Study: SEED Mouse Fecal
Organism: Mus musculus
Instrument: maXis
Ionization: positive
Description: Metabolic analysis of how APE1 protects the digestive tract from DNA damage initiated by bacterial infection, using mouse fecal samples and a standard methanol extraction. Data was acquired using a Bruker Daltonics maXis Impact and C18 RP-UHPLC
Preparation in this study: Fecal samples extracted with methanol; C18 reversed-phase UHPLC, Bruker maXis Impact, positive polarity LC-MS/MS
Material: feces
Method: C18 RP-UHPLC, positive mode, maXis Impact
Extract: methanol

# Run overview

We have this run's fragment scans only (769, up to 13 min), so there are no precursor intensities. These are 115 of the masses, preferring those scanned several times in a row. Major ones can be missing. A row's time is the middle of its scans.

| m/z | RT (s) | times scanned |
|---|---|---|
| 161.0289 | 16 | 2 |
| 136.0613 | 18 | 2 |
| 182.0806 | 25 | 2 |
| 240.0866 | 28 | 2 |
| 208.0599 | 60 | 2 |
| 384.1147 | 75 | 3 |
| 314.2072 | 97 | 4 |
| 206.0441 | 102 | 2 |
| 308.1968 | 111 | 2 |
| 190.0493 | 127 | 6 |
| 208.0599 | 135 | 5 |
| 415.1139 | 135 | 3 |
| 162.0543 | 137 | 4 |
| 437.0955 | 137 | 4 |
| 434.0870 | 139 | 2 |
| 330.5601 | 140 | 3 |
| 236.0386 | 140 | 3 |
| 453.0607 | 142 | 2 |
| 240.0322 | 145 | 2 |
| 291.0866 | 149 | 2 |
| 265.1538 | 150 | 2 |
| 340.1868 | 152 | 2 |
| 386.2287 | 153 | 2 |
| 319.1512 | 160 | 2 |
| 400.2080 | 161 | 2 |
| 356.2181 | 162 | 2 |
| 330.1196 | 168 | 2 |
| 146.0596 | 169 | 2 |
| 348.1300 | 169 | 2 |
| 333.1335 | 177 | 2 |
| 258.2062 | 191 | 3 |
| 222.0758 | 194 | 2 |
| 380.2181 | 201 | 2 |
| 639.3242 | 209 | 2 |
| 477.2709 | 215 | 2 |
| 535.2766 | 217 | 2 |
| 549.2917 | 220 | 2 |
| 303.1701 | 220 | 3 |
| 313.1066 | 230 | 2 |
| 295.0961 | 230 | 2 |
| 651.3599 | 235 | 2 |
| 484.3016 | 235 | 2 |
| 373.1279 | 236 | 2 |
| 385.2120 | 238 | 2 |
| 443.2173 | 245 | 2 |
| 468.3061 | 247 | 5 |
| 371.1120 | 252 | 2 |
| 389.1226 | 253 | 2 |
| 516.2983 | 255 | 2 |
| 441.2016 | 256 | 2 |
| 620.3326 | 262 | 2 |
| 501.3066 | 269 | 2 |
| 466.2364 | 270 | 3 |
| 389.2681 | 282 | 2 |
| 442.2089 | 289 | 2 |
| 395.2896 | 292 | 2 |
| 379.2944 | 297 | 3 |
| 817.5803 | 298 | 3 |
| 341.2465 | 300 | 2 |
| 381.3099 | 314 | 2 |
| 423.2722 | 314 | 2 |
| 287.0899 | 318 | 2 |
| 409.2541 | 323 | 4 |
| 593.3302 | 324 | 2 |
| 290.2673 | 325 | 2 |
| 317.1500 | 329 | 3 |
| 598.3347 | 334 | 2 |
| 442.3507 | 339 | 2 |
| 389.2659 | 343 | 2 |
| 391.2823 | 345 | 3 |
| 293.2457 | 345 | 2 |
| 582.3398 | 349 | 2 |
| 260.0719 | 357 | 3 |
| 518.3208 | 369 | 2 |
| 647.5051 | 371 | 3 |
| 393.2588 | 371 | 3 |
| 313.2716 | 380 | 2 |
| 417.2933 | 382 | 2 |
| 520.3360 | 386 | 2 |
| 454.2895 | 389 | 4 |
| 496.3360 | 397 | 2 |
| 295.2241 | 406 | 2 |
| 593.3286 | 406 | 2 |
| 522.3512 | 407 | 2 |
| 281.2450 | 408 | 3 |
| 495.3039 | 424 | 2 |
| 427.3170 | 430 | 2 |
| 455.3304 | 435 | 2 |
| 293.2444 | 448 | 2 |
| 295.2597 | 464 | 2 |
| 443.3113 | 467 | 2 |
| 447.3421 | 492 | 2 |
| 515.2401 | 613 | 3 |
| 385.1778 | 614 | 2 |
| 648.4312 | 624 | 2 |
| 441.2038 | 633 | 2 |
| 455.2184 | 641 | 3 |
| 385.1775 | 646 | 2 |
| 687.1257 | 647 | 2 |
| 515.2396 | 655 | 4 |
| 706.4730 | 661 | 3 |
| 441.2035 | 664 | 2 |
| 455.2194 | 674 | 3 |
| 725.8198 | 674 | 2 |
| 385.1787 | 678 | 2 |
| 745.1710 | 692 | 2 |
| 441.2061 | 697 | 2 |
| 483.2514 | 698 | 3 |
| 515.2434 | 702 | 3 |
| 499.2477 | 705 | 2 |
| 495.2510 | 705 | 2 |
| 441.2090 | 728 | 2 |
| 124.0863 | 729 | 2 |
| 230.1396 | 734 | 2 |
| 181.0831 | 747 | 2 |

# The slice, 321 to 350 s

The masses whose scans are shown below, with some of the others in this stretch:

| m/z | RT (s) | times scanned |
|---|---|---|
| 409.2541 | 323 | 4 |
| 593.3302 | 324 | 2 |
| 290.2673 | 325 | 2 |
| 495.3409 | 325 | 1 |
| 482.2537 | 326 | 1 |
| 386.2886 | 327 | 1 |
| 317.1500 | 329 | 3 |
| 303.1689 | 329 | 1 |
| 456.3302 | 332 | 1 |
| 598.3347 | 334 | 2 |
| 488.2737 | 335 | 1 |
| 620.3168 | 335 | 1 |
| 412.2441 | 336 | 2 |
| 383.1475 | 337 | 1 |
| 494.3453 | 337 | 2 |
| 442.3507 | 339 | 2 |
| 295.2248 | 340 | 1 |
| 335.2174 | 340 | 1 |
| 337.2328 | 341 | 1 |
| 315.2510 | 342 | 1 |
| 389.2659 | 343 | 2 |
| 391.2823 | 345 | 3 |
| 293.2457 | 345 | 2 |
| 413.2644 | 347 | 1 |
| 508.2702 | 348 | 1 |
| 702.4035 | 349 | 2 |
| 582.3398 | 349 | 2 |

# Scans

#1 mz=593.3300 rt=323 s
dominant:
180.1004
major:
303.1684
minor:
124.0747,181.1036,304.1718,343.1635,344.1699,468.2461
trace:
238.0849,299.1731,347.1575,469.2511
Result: Tentatively Urobilinogen, CCC1=C(C)C(Cc2[nH]c(Cc3[nH]c(CC4NC(=O)C(C)=C4CC)c(C)c3CCC(=O)O)c(CCC(=O)O)c2C)NC1=O (C33H44N4O6, [M+H]+). Confidence 0.68.
Peak formulas, by exact mass:
468.2461: C26H34N3O5+ (C7H11NO lost)
343.1635: C19H23N2O4+
303.1684: C17H23N2O3+
299.1731: C18H23N2O2+
180.1004: C10H14NO2+
124.0747: C7H10NO+
Chance of each structure for C33H44N4O6 [M+H]+:
Urobilinogen, CCC1=C(C)C(Cc2[nH]c(Cc3[nH]c(CC4NC(=O)C(C)=C4CC)c(C)c3CCC(=O)O)c(CCC(=O)O)c2C)NC1=O, p=0.68
CCC1=C(C)C(Cc2[nH]c(Cc3[nH]c(CC4NC(=O)C(CC)=C4C)c(C)c3CCC(=O)O)c(CCC(=O)O)c2C)NC1=O, p=0.06
other, p=0.26

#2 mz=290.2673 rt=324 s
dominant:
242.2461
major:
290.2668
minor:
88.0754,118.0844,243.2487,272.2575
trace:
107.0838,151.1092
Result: Likely formula C16H35NO3 ([M+H]+, ion C16H36NO3+). Confidence 0.80. Likely class: Organonitrogen compounds.
Peak formulas, by exact mass:
290.2668: C16H36NO3+ precursor
272.2575: C16H34NO2+ (H2O lost)
242.2461: C15H32NO+ (CH4O2 lost)
118.0844: C5H12NO2+ (C11H24O lost)
88.0754: C4H10NO+
Chance of each structure for C16H35NO3 [M+H]+:
N,N-bis(2-hydroxyethyl)dodecan-1-amine oxide, CCCCCCCCCCCC[N+]([O-])(CCO)CCO, p=0.46
other, p=0.54

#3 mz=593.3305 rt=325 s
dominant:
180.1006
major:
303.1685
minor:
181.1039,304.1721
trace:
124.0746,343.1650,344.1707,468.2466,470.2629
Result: Tentatively Urobilinogen, CCC1=C(C)C(Cc2[nH]c(Cc3[nH]c(CC4NC(=O)C(C)=C4CC)c(C)c3CCC(=O)O)c(CCC(=O)O)c2C)NC1=O (C33H44N4O6, [M+H]+). Confidence 0.65.
Peak formulas, by exact mass:
303.1685: C17H23N2O3+
180.1006: C10H14NO2+
124.0746: C7H10NO+
Chance of each structure for C33H44N4O6 [M+H]+:
Urobilinogen, CCC1=C(C)C(Cc2[nH]c(Cc3[nH]c(CC4NC(=O)C(C)=C4CC)c(C)c3CCC(=O)O)c(CCC(=O)O)c2C)NC1=O, p=0.65
CCC1=C(C)C(Cc2[nH]c(Cc3[nH]c(CC4NC(=O)C(CC)=C4C)c(C)c3CCC(=O)O)c(CCC(=O)O)c2C)NC1=O, p=0.06
other, p=0.29

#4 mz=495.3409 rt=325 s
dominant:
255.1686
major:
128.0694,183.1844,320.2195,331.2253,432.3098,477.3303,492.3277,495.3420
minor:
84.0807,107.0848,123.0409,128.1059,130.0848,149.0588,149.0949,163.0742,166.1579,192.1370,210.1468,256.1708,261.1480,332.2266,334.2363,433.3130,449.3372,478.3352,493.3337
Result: Ion formula probably C27H47N2O6+. Confidence 0.83.
Peak formulas, by exact mass:
495.3420: C27H47N2O6+ precursor
477.3303: C27H45N2O5+ (H2O lost)
449.3372: C26H45N2O4+ (CH2O2 lost)
432.3098: C26H42NO4+ (CH5NO2 lost)
334.2363: C20H32NO3+ (C7H15NO3 lost)
331.2253: C21H31O3+ (C6H16N2O3 lost)
320.2195: C19H30NO3+ (C8H17NO3 lost)
261.1480: C16H21O3+
255.1686: C13H23N2O3+
210.1468: C12H20NO2+
192.1370: C12H18NO+
183.1844: C11H23N2+
166.1579: C11H20N+
163.0742: C10H11O2+
149.0949: C10H13O+
149.0588: C9H9O2+
130.0848: C6H12NO2+
128.1059: C7H14NO+
128.0694: C6H10NO2+
123.0409: C2H7N2O4+
107.0848: C8H11+
84.0807: C5H10N+

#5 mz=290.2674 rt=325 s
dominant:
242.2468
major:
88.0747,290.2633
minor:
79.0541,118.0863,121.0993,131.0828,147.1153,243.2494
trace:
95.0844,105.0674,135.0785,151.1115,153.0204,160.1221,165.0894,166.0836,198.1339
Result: Likely formula C16H35NO3 ([M+H]+, ion C16H36NO3+). Confidence 0.78. Likely class: Organonitrogen compounds.
Peak formulas, by exact mass:
242.2468: C15H32NO+ (CH4O2 lost)
151.1115: C10H15O+
147.1153: C11H15+
121.0993: C9H13+
118.0863: C5H12NO2+ (C11H24O lost)
95.0844: C7H11+
88.0747: C4H10NO+
79.0541: C6H7+
Chance of each structure for C16H35NO3 [M+H]+:
N,N-bis(2-hydroxyethyl)dodecan-1-amine oxide, CCCCCCCCCCCC[N+]([O-])(CCO)CCO, p=0.46
other, p=0.54

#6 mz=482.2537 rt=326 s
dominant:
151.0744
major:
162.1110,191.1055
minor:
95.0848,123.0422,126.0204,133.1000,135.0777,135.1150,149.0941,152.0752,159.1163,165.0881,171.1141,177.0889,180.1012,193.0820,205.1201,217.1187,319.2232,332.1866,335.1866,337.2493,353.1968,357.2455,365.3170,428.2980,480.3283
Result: Likely formula C25H39NO6S ([M+H]+, ion C25H40NO6S+). This scan alone may not settle the call. Confidence 0.76.
Peak formulas, by exact mass:
357.2455: C20H37O3S+ (C5H3NO3 lost)
337.2493: C24H33O+
319.2232: C20H31O3+ (C5H9NO3S lost)
205.1201: C13H17O2+
191.1055: C12H15O2+
180.1012: C10H14NO2+
177.0889: C11H13O2+
162.1110: C7H16NO3+
159.1163: C12H15+
151.0744: C9H11O2+
149.0941: C10H13O+
135.1150: C10H15+
133.1000: C10H13+
126.0204: C2H8NO3S+
123.0422: C7H7O2+
95.0848: C7H11+
Chance of each structure for C25H39NO6S [M+H]+:
CC(=CCCC1(C)CCc2cc(O)c(C)c(C)c2O1)CCCC(C)C(=O)NCCS(=O)(=O)O (in silico), p=0.16
other, p=0.84

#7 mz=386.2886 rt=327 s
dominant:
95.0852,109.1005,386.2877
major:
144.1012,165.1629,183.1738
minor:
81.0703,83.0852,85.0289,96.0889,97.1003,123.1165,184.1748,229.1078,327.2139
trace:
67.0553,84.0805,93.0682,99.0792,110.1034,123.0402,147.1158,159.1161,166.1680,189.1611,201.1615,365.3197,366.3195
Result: Likely formula C21H39NO5 ([M+H]+, ion C21H40NO5+). Confidence 0.84.
Peak formulas, by exact mass:
386.2877: C21H40NO5+ precursor
327.2139: C18H31O5+ (C3H9N lost)
229.1078: C11H17O5+ (C10H23N lost)
189.1611: C14H21+
183.1738: C12H23O+
165.1629: C12H21+
159.1161: C12H15+
147.1158: C11H15+
144.1012: C7H14NO2+
123.1165: C9H15+
109.1005: C8H13+
97.1003: C7H13+
95.0852: C7H11+
93.0682: C7H9+
85.0289: C4H5O2+
83.0852: C6H11+
81.0703: C6H9+

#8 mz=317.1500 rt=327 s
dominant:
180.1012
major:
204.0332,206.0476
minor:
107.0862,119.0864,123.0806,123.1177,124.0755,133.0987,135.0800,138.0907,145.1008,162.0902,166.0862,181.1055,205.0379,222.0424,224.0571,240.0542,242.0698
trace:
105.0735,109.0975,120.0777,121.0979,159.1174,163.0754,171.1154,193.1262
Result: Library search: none. No formula scored well. Small ions: 145.1008 C11H13+, 123.1177 C9H15+, 107.0862 C8H11+.

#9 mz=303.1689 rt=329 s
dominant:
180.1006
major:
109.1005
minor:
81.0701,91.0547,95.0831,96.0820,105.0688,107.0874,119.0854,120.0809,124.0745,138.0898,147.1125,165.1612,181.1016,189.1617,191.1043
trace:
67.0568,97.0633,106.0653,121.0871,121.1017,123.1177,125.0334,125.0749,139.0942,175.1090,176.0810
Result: Ion formula probably C17H23N2O3+. This scan alone may not settle the call. Confidence 0.71.
Peak formulas, by exact mass:
191.1043: C12H15O2+ (C5H8N2O lost)
189.1617: C14H21+ (C3H2N2O3 lost)
180.1006: C10H14NO2+ (C7H9NO lost)
147.1125: C6H15N2O2+ (C11H8O lost)
138.0898: C8H12NO+ (C9H11NO2 lost)
124.0745: C7H10NO+ (C10H13NO2 lost)
123.1177: C9H15+ (C8H8N2O3 lost)
121.1017: C9H13+ (C8H10N2O3 lost)
120.0809: C8H10N+ (C9H13NO3 lost)
119.0854: C9H11+ (C8H12N2O3 lost)
109.1005: C8H13+ (C9H10N2O3 lost)
105.0688: C8H9+ (C9H14N2O3 lost)
91.0547: C7H7+
81.0701: C6H9+

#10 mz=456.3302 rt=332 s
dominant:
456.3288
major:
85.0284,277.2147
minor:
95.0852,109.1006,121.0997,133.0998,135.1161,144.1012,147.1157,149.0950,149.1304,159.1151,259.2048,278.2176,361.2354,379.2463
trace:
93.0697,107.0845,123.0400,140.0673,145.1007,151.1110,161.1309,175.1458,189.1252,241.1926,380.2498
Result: Lipid: CAR 18:2;O2 (C25H45NO6, [M+H]+). Only the carbons, unsaturation and extra oxygens of the chain are known.
Peak formulas, by exact mass:
456.3288: C25H46NO6+ precursor
379.2463: C22H35O5+
361.2354: C22H33O4+
277.2147: C18H29O2+ (C7H17NO4 lost)
241.1926: C18H25+
189.1252: C13H17O+
175.1458: C13H19+
161.1309: C12H17+
159.1151: C12H15+
151.1110: C10H15O+
149.1304: C11H17+
149.0950: C10H13O+
147.1157: C11H15+
145.1007: C11H13+
144.1012: C7H14NO2+
135.1161: C10H15+
133.0998: C10H13+
121.0997: C9H13+
109.1006: C8H13+
107.0845: C8H11+
95.0852: C7H11+
93.0697: C7H9+
85.0284: C4H5O2+

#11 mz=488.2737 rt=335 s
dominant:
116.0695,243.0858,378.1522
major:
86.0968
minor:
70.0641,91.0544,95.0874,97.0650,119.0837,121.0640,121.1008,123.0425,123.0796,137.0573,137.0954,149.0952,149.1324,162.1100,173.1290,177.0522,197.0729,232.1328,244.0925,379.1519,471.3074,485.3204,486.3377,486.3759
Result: Likely formula C26H37N3O6 ([M+H]+, ion C26H38N3O6+). This scan alone may not settle the call. Confidence 0.73.
Peak formulas, by exact mass:
244.0925: C9H14N3O5+
243.0858: C11H15O6+
232.1328: C14H18NO2+
173.1290: C8H17N2O2+
162.1100: C7H16NO3+
149.1324: C11H17+
149.0952: C10H13O+
137.0954: C9H13O+
123.0796: C8H11O+
123.0425: C7H7O2+
121.1008: C9H13+
121.0640: C8H9O+
119.0837: C9H11+
116.0695: C5H10NO2+
97.0650: C6H9O+
91.0544: C7H7+
86.0968: C5H12N+
70.0641: C4H8N+

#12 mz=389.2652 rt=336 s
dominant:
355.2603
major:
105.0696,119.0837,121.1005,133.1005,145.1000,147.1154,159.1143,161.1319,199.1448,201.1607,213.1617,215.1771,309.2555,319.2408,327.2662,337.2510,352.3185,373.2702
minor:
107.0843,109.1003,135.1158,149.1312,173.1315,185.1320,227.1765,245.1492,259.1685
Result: Ion formula C24H37O4+; adduct and structure open. Confidence 0.96.
Peak formulas, by exact mass:
327.2662: C23H35O+ (CH2O3 lost)
309.2555: C23H33+ (CH4O4 lost)
259.1685: C17H23O2+ (C7H14O2 lost)
227.1765: C17H23+ (C7H14O4 lost)
215.1771: C16H23+ (C8H14O4 lost)
213.1617: C16H21+ (C8H16O4 lost)
201.1607: C15H21+ (C9H16O4 lost)
185.1320: C14H17+
173.1315: C13H17+
161.1319: C12H17+
149.1312: C11H17+
147.1154: C11H15+
145.1000: C11H13+
135.1158: C10H15+
133.1005: C10H13+
121.1005: C9H13+
119.0837: C9H11+
109.1003: C8H13+
107.0843: C8H11+
105.0696: C8H9+
Chance of each structure:
3,12-Diketocholanic acid, CC(CCC(=O)O)C1CCC2C3CCC4CC(=O)CCC4(C)C3CC(=O)C12C as [M+H]+, p=0.06
3-alpha-7-beta-12-keto, CC(CCC(=O)O)C1CCC2C3C(O)CC4CC(O)CCC4(C)C3CC(=O)C12C as [M+H-H2O]+, p=0.05
other, p=0.89

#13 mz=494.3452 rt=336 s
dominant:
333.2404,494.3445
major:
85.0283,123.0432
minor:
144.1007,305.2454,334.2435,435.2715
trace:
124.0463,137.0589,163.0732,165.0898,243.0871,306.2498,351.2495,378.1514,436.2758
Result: Ion formula probably C28H48NO6+. This scan alone may not settle the call. Confidence 0.78.
Peak formulas, by exact mass:
494.3445: C28H48NO6+ precursor
435.2715: C25H39O6+ (C3H9N lost)
333.2404: C21H33O3+ (C7H15NO3 lost)
305.2454: C20H33O2+ (C8H15NO4 lost)
165.0898: C10H13O2+
163.0732: C10H11O2+
144.1007: C7H14NO2+
123.0432: C7H7O2+
85.0283: C4H5O2+

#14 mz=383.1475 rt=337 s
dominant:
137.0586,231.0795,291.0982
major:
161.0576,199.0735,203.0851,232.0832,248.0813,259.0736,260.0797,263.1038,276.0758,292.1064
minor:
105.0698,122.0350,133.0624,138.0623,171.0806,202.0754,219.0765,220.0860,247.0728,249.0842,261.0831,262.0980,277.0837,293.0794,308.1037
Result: Ion formula C22H23O6+; adduct and structure open. Confidence 1.00.
Peak formulas, by exact mass:
293.0794: C18H13O4+ (C4H10O2 lost)
291.0982: C19H15O3+ (C3H8O3 lost)
277.0837: C18H13O3+ (C4H10O3 lost)
263.1038: C18H15O2+ (C4H8O4 lost)
247.0728: C17H11O2+ (C5H12O4 lost)
231.0795: C17H11O+ (C5H12O5 lost)
203.0851: C16H11+ (C6H12O6 lost)
199.0735: C13H11O2+ (C9H12O4 lost)
171.0806: C12H11O+
161.0576: C10H9O2+
137.0586: C8H9O2+
105.0698: C8H9+

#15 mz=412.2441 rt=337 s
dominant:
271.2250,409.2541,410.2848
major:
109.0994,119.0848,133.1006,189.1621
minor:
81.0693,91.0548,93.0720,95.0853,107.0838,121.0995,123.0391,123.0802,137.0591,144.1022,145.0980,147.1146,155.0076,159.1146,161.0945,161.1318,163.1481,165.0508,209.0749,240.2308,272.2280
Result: [M+H]+ of LPE 13:0, C18H38NO7P (rule-based lipid annotation).
Peak formulas, by exact mass:
271.2250: C16H31O3+ (C2H8NO4P lost)
240.2308: C15H30NO+ (C3H9O6P lost)
189.1621: C14H21+
163.1481: C12H19+
161.1318: C12H17+
161.0945: C11H13O+
159.1146: C12H15+
147.1146: C11H15+
144.1022: C7H14NO2+
137.0591: C8H9O2+
133.1006: C10H13+
123.0802: C8H11O+
121.0995: C9H13+
119.0848: C9H11+
109.0994: C8H13+
107.0838: C8H11+
95.0853: C7H11+
91.0548: C7H7+
81.0693: C6H9+

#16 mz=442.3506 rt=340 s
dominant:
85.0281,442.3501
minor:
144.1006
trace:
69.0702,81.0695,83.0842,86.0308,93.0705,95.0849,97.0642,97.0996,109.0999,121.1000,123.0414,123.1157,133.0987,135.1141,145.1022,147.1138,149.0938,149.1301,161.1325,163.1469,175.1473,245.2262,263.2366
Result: CAR 18:1;O, C25H47NO5, [M+H]+; acylcarnitine by its class-specific fragments.
Peak formulas, by exact mass:
442.3501: C25H48NO5+ precursor
263.2366: C18H31O+ (C7H17NO4 lost)
161.1325: C12H17+
149.1301: C11H17+
149.0938: C10H13O+
144.1006: C7H14NO2+
109.0999: C8H13+
97.0996: C7H13+
95.0849: C7H11+
85.0281: C4H5O2+
83.0842: C6H11+
81.0695: C6H9+

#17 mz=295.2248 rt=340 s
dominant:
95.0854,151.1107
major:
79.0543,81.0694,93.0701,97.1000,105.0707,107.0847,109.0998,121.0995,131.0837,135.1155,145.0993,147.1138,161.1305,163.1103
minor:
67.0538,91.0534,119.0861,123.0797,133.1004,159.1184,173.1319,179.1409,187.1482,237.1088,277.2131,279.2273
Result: Likely formula C18H30O3 ([M+H]+, ion C18H31O3+). Confidence 0.79.
Peak formulas, by exact mass:
277.2131: C18H29O2+ (H2O lost)
179.1409: C12H19O+ (C6H12O2 lost)
163.1103: C11H15O+ (C7H16O2 lost)
161.1305: C12H17+ (C6H14O3 lost)
151.1107: C10H15O+ (C8H16O2 lost)
145.0993: C11H13+
135.1155: C10H15+ (C8H16O3 lost)
133.1004: C10H13+ (C8H18O3 lost)
131.0837: C10H11+
123.0797: C8H11O+ (C10H20O2 lost)
121.0995: C9H13+ (C9H18O3 lost)
119.0861: C9H11+ (C9H20O3 lost)
109.0998: C8H13+ (C10H18O3 lost)
107.0847: C8H11+ (C10H20O3 lost)
105.0707: C8H9+ (C10H22O3 lost)
97.1000: C7H13+ (C11H18O3 lost)
95.0854: C7H11+
93.0701: C7H9+
91.0534: C7H7+
81.0694: C6H9+
79.0543: C6H7+
67.0538: C5H7+

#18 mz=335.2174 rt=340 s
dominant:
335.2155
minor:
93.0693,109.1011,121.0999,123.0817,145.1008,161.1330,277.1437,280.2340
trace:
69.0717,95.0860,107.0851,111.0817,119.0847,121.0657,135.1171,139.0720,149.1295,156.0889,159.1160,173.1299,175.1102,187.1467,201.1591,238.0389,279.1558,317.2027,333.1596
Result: Ion formula probably C18H32NaO4+. This scan alone may not settle the call. Confidence 0.83.
Peak formulas, by exact mass:
335.2155: C18H32NaO4+ precursor
279.1558: C14H24NaO4+ (C4H8 lost)
175.1102: C12H15O+
161.1330: C12H17+
159.1160: C12H15+
145.1008: C11H13+
139.0720: C6H12NaO2+ (C12H20O2 lost)
135.1171: C10H15+
121.0999: C9H13+
119.0847: C9H11+
109.1011: C8H13+
107.0851: C8H11+
95.0860: C7H11+
93.0693: C7H9+

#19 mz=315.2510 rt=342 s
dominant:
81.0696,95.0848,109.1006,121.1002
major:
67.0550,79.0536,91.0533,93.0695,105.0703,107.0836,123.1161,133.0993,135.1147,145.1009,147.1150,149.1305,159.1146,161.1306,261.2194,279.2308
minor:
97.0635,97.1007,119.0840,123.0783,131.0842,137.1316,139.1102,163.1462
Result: Likely formula C18H34O4 ([M+H]+, ion C18H35O4+). Confidence 0.87.
Peak formulas, by exact mass:
279.2308: C18H31O2+ (2 H2O lost)
261.2194: C18H29O+ (3 H2O lost)
163.1462: C12H19+
161.1306: C12H17+
159.1146: C12H15+
149.1305: C11H17+
147.1150: C11H15+
145.1009: C11H13+
139.1102: C9H15O+ (C9H20O3 lost)
137.1316: C10H17+ (C8H18O4 lost)
135.1147: C10H15+
133.0993: C10H13+
131.0842: C10H11+
123.1161: C9H15+ (C9H20O4 lost)
123.0783: C8H11O+
121.1002: C9H13+
119.0840: C9H11+
109.1006: C8H13+
107.0836: C8H11+
105.0703: C8H9+
97.1007: C7H13+
97.0635: C6H9O+
95.0848: C7H11+
93.0695: C7H9+
91.0533: C7H7+
81.0696: C6H9+
79.0536: C6H7+
67.0550: C5H7+
Chance of each structure for C18H34O4 [M+H]+:
18-hydroxy-(9,10)-epoxy-octadecanoate, O=C(O)CCCCCCCC1OC1CCCCCCCCO, p=0.11
other, p=0.89

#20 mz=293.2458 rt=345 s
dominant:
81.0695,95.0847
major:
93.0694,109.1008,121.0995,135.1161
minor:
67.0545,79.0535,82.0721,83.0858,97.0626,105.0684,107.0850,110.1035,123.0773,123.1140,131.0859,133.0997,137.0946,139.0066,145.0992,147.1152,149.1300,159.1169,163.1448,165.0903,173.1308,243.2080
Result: Likely formula C19H32O2 ([M+H]+, ion C19H33O2+). Confidence 0.91. Likely class: Fatty Acyls.
Peak formulas, by exact mass:
243.2080: C18H27+
165.0903: C10H13O2+ (C9H20 lost)
159.1169: C12H15+
147.1152: C11H15+ (C8H18O2 lost)
145.0992: C11H13+
137.0946: C9H13O+ (C10H20O lost)
135.1161: C10H15+ (C9H18O2 lost)
133.0997: C10H13+ (C9H20O2 lost)
131.0859: C10H11+
121.0995: C9H13+ (C10H20O2 lost)
109.1008: C8H13+ (C11H20O2 lost)
107.0850: C8H11+ (C11H22O2 lost)
105.0684: C8H9+ (C11H24O2 lost)
95.0847: C7H11+ (C12H22O2 lost)
93.0694: C7H9+
83.0858: C6H11+
81.0695: C6H9+
79.0535: C6H7+
67.0545: C5H7+

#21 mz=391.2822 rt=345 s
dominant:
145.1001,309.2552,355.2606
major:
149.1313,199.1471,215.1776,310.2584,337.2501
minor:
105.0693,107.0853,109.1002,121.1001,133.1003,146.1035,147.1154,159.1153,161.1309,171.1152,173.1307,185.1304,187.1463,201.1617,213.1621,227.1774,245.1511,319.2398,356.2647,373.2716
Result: C24H38O4, seen as [M+H]+. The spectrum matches 12-Ketolithocholic acid, CC(CCC(=O)O)C1CCC2C3CCC4CC(O)CCC4(C)C3CC(=O)C12C (MSI level 2). Stereochemistry is not determined.
Peak formulas, by exact mass:
373.2716: C24H37O3+ (H2O lost)
355.2606: C24H35O2+ (2 H2O lost)
337.2501: C24H33O+ (3 H2O lost)
319.2398: C24H31+
309.2552: C23H33+
245.1511: C16H21O2+ (C8H18O2 lost)
227.1774: C17H23+ (C7H16O4 lost)
215.1776: C16H23+ (C8H16O4 lost)
213.1621: C16H21+ (C8H18O4 lost)
201.1617: C15H21+ (C9H18O4 lost)
199.1471: C15H19+ (C9H20O4 lost)
187.1463: C14H19+
185.1304: C14H17+
173.1307: C13H17+
171.1152: C13H15+
161.1309: C12H17+
159.1153: C12H15+
149.1313: C11H17+
147.1154: C11H15+
145.1001: C11H13+
133.1003: C10H13+
121.1001: C9H13+
109.1002: C8H13+
107.0853: C8H11+
105.0693: C8H9+

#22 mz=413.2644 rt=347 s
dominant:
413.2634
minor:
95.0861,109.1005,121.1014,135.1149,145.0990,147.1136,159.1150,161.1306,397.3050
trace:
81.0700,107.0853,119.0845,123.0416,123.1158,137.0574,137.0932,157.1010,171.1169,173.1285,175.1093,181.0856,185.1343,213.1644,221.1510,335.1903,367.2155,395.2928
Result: Appears at about the same time as scan 21, and together they fit one molecule, C24H38O4, as [M+H]+ there and [M+Na]+ here. Tentatively 12-Ketolithocholic acid, CC(CCC(=O)O)C1CCC2C3CCC4CC(O)CCC4(C)C3CC(=O)C12C or a related isomer (C24H38O4, [M+Na]+). Confidence 0.67. Likely class: Steroids and steroid derivatives. This scan alone may not settle the call.
Peak formulas, by exact mass:
413.2634: C24H38NaO4+ precursor
213.1644: C16H21+
181.0856: C10H13O3+
171.1169: C13H15+
157.1010: C12H13+
137.0932: C7H14NaO+
137.0574: C6H10NaO2+
123.1158: C9H15+
123.0416: C5H8NaO2+
121.1014: C9H13+
119.0845: C9H11+
109.1005: C8H13+
107.0853: C8H11+
95.0861: C7H11+
81.0700: C6H9+
Chance of each structure for C24H38O4 [M+Na]+:
12-Ketolithocholic acid, CC(CCC(=O)O)C1CCC2C3CCC4CC(O)CCC4(C)C3CC(=O)C12C, p=0.23
7alpha-hydroxy-3-oxo-5beta-cholan-24-oate, CC(CCC(=O)O)C1CCC2C3C(O)CC4CC(=O)CCC4(C)C3CCC12C, p=0.18
6beta-Hydroxy-3-oxo-5beta-cholan-24-oic Acid, CC(CCC(=O)O)C1CCC2C3CC(O)C4CC(=O)CCC4(C)C3CCC12C, p=0.06
COC(=O)CC(C)C1CCC2C3C(O)CC4CC(=O)CCC4(C)C3CCC12C, p=0.03
3beta-Hydroxy-11-oxo-5beta-cholan-24-oic Acid, CC(CCC(=O)O)C1CCC2C3CCC4CC(O)CCC4(C)C3C(=O)CC12C, p=0.03
other, p=0.47

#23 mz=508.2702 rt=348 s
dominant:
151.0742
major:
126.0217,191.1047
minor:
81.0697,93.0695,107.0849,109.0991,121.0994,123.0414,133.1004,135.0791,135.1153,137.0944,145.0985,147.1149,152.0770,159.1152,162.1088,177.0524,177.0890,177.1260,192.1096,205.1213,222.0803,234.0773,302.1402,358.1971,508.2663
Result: Likely formula C27H41NO6S ([M+H]+, ion C27H42NO6S+). Confidence 0.87.
Peak formulas, by exact mass:
508.2663: C27H42NO6S+ precursor
358.1971: C21H28NO4+ (C6H14O2S lost)
302.1402: C14H24NO4S+
234.0773: C9H16NO4S+
222.0803: C8H16NO4S+
205.1213: C13H17O2+
191.1047: C12H15O2+
177.1260: C12H17O+
177.0890: C11H13O2+
177.0524: C10H9O3+
159.1152: C12H15+
151.0742: C9H11O2+
147.1149: C11H15+
137.0944: C9H13O+
135.1153: C10H15+
135.0791: C9H11O+
133.1004: C10H13+
126.0217: C2H8NO3S+
121.0994: C9H13+
109.0991: C8H13+
107.0849: C8H11+
93.0695: C7H9+
81.0697: C6H9+
Chance of each structure for C27H41NO6S [M+H]+:
CC(=CCCC1(C)CCc2cc(O)c(C)c(C)c2O1)CCC=C(C)CCC(=O)NCCS(=O)(=O)O (in silico), p=0.21
other, p=0.79

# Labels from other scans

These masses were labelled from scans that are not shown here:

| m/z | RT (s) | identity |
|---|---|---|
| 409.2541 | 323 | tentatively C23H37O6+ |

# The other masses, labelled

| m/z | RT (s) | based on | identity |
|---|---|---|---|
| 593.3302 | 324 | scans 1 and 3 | tentatively Urobilinogen, C33H44N4O6 [M+H]+ |
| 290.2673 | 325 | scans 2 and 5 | probably C16H35NO3 [M+H]+ |
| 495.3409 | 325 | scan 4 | tentatively C27H47N2O6+ |
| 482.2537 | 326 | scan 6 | probably C25H39NO6S [M+H]+ |
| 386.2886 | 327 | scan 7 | probably C21H39NO5 [M+H]+ |
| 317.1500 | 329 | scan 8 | unlabelled |
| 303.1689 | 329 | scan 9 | tentatively C17H23N2O3+ |
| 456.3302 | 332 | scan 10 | CAR 18:2;O2, C25H45NO6 [M+H]+ |
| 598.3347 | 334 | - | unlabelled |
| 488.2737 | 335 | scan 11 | probably C26H37N3O6 [M+H]+ |
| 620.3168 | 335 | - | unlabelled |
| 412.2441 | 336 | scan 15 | LPE 13:0, C18H38NO7P [M+H]+ |
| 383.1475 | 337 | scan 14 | C22H23O6+ |
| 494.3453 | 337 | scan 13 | tentatively C28H48NO6+ |
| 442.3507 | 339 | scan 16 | CAR 18:1;O, C25H47NO5 [M+H]+ |
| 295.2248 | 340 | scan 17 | probably C18H30O3 [M+H]+ |
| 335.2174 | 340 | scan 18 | tentatively C18H32NaO4+ |
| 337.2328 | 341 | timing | probably [M+Na]+ of the molecule that gives 315.2510 (C18H34O4) |
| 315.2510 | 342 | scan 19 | probably C18H34O4 [M+H]+ |
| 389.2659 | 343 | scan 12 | C24H37O4+ |
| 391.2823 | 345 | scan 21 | putatively 12-Ketolithocholic acid, C24H38O4 [M+H]+ |
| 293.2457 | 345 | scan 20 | probably C19H32O2 [M+H]+ |
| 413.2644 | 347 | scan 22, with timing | probably [M+Na]+ of the molecule that gives 391.2823 (putatively 12-Ketolithocholic acid) |
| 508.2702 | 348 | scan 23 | probably C27H41NO6S [M+H]+ |
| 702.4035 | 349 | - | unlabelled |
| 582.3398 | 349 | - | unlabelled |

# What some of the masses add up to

- At 342 s, 2 masses probably come from one molecule, C18H34O4: 315.2510 [M+H]+ and 337.2328 [M+Na]+.
- At 345 s, 2 masses probably come from one molecule, putatively 12-Ketolithocholic acid (C24H38O4): 391.2823 [M+H]+ and 413.2644 [M+Na]+.